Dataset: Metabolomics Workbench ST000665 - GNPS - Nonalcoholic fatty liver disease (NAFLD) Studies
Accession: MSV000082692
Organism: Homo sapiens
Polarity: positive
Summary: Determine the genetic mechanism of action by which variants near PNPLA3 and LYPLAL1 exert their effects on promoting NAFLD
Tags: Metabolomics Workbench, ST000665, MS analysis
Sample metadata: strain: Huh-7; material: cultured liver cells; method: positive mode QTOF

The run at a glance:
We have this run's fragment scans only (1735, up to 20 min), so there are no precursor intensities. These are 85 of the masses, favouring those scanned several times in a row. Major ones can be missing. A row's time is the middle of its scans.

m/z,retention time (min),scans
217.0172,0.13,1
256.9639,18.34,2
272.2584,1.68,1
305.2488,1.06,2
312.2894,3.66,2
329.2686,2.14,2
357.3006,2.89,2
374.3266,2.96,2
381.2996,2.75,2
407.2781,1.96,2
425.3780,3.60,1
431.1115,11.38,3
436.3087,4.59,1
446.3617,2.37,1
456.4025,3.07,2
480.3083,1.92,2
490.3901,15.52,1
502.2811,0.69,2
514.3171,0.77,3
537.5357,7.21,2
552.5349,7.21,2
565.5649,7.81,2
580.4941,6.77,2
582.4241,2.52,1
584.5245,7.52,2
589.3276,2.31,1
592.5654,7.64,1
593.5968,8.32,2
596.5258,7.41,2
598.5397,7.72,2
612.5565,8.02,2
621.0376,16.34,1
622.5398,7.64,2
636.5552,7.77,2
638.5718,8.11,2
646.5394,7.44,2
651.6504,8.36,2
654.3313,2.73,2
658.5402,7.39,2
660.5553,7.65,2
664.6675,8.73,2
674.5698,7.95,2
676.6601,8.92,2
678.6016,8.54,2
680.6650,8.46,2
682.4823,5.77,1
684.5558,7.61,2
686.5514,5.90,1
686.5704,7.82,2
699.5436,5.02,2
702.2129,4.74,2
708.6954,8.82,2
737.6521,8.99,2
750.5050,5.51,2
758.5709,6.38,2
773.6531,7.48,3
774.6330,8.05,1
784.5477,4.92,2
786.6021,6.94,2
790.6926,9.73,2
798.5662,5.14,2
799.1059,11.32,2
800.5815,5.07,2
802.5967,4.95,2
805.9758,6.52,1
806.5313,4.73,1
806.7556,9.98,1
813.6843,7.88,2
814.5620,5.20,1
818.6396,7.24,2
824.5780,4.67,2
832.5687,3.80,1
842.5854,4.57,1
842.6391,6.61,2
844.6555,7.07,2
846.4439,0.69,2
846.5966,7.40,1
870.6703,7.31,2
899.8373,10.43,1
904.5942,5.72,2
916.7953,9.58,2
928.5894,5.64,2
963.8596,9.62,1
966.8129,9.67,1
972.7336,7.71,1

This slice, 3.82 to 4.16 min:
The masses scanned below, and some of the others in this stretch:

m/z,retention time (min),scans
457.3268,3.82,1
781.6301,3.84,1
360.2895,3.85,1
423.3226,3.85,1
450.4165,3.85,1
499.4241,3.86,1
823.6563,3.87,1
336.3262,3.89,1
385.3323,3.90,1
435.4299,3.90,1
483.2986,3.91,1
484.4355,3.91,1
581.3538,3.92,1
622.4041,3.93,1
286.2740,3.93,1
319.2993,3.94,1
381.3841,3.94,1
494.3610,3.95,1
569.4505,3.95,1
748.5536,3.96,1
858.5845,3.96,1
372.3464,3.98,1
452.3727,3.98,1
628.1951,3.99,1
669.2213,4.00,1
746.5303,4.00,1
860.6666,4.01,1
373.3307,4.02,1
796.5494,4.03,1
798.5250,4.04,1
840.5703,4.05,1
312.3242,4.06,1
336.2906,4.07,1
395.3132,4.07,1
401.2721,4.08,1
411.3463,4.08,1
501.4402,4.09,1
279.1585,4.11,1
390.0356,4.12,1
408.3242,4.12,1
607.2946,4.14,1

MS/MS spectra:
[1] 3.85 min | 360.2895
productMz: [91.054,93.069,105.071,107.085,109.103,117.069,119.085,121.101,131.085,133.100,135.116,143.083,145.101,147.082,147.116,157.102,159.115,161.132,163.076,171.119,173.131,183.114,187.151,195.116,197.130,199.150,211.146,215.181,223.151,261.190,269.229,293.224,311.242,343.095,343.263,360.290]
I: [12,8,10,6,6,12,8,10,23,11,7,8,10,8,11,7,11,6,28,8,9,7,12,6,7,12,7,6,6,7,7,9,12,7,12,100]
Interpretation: Ion formula C23H38NO2+; adduct and structure open.

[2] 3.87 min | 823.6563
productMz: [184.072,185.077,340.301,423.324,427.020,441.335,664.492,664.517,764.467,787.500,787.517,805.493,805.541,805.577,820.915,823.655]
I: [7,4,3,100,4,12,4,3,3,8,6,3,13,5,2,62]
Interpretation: Best ion formula, uncertain: C54H88NaO4+. This scan alone may not settle the call. (p = 0.80)

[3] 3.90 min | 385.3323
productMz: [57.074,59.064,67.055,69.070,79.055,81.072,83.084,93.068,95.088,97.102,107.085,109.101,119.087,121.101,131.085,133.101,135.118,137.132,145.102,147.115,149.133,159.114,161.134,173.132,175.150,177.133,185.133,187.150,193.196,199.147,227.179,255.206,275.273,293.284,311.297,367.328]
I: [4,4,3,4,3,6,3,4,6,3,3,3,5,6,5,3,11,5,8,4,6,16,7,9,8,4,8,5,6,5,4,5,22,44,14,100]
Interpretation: Small ions: 173.132 C13H17+, 161.134 C12H17+, 149.133 C11H17+, 145.102 C11H13+, 137.132 C10H17+, 135.118 C10H15+, 121.101 C9H13+. Formula: undetermined. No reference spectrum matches.

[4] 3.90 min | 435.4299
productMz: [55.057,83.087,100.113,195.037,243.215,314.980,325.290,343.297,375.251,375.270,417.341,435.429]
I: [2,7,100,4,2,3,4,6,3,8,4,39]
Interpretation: Small ions: 100.113 C6H14N+. Ranked ion formulas (unconfirmed): C28H55N2O+ 0.13. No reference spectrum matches.

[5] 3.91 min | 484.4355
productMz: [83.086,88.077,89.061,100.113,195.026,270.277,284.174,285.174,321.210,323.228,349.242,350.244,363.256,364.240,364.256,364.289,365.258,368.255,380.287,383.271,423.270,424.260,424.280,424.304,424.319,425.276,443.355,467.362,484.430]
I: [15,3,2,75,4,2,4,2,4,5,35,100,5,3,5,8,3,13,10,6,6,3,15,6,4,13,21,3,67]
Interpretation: Small ions: 100.113 C6H14N+, 83.086 C6H11+. Formula: undetermined. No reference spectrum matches.

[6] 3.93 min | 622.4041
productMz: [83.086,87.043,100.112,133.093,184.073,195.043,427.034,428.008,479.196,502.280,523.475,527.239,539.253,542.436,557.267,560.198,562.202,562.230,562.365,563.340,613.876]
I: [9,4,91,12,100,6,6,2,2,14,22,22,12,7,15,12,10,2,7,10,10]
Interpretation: Small ions: 100.112 C6H14N+, 83.086 C6H11+. Formula: undetermined. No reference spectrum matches.

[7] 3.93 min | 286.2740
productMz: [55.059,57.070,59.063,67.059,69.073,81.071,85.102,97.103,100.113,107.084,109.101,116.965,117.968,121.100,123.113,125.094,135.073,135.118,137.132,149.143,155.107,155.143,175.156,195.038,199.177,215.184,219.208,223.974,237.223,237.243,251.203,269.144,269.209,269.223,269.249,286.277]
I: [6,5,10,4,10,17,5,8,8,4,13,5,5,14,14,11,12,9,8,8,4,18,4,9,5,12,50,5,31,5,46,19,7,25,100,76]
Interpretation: Ion formula C17H36NO2+; adduct and structure open.

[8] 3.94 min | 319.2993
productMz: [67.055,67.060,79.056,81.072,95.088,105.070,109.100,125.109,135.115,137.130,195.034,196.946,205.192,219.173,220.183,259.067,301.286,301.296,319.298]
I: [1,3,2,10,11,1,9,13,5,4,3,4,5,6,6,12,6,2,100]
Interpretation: Best ion formula, uncertain: C22H39O+. This scan alone may not settle the call.

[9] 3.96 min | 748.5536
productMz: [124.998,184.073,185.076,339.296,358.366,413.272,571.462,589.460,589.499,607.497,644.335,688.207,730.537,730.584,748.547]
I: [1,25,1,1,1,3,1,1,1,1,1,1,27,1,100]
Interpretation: Best ion formula, uncertain: C40H79NO9P+. (p = 0.65).
Peak formulas, by exact mass: 748.547 C40H79NO9P+ precursor; 730.537 C40H77NO8P+; 607.497 C37H67O6+; 589.460 C33H66O6P+; 184.073 C5H15NO4P+

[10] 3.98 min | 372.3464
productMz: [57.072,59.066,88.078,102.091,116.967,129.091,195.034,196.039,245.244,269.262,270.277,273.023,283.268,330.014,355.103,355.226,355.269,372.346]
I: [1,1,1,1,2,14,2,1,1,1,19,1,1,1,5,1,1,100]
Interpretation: Best ion formula, uncertain: C22H46NO3+. The call may need more than this one scan.

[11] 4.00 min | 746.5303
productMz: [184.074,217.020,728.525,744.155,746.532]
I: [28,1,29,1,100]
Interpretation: Tentatively the lipid PC 32:2;O (C40H76NO9P, [M+H]+). (p = 0.70).
Peak formulas, by exact mass: 746.532 C40H77NO9P+ precursor; 728.525 C40H75NO8P+; 184.074 C5H15NO4P+

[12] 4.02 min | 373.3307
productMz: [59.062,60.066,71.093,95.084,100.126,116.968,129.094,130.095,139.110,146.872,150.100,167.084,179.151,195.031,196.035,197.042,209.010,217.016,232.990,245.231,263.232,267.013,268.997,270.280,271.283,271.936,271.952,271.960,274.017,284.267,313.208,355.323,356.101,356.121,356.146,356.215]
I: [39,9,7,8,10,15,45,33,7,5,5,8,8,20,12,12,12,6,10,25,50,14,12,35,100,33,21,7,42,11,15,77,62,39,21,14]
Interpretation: Best ion formula, uncertain: C22H45O4+.

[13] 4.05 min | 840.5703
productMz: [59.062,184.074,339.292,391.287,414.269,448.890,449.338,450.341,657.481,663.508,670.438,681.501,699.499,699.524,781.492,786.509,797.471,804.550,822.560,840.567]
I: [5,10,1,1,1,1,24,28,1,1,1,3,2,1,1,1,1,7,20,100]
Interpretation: Precursor loses H2O to 822.560, 2 H2O to 804.550. Formula: undetermined. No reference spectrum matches.

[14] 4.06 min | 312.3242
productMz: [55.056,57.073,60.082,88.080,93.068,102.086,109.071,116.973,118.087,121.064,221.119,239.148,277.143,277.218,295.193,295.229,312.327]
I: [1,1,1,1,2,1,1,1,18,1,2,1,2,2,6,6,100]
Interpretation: Best ion formula, uncertain: C20H42NO+. The call may need more than this one scan.

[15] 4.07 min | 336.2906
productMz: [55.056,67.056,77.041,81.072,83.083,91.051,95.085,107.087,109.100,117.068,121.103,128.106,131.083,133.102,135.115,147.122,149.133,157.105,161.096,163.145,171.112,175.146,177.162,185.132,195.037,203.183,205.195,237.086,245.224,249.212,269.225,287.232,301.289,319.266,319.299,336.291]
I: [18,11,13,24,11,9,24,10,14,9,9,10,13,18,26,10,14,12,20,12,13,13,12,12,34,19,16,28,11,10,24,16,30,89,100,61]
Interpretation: Precursor loses NH3 to 319.266. Small ions: 149.133 C11H17+, 133.102 C10H13+, 107.087 C8H11+. Formula: undetermined. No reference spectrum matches.

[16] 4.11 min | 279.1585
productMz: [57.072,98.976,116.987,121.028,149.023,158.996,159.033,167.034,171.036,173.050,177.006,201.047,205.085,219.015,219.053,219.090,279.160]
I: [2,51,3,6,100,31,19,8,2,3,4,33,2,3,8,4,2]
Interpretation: Best ion formula, uncertain: C16H23O4+. May be an in-source fragment.

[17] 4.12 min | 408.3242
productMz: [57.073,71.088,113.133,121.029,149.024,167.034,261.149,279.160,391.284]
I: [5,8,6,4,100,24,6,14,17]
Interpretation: Small ions: 113.133 C8H17+. Ranked ion formulas (unconfirmed): C21H47NO4P+ 0.41. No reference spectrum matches.

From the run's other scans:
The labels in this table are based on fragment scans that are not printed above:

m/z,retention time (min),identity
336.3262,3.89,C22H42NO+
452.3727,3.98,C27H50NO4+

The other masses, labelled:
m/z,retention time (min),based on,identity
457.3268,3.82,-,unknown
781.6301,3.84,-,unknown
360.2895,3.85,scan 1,probably C23H38NO2+
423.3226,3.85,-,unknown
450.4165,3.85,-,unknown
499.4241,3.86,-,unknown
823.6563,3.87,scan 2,tentatively C54H88NaO4+
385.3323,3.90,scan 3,unknown
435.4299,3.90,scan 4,unknown
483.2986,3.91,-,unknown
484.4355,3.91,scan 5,unknown
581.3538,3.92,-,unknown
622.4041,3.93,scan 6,unknown
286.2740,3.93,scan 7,probably C17H36NO2+
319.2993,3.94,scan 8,tentatively C22H39O+
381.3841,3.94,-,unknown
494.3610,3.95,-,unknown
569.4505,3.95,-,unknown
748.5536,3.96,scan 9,tentatively C40H79NO9P+
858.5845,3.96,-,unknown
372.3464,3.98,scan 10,tentatively C22H46NO3+
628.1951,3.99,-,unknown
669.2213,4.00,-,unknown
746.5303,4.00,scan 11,"tentatively PC 32:2;O, C40H76NO9P [M+H]+"
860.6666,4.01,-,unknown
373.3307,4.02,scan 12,tentatively C22H45O4+
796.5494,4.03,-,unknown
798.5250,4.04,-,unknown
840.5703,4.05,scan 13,unknown
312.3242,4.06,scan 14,tentatively C20H42NO+
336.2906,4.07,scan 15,unknown
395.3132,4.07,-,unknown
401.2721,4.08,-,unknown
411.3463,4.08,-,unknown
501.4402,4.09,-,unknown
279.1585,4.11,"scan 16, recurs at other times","tentatively C16H23O4+ (perhaps background, or a peak's tail)"
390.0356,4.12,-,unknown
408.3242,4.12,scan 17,unknown
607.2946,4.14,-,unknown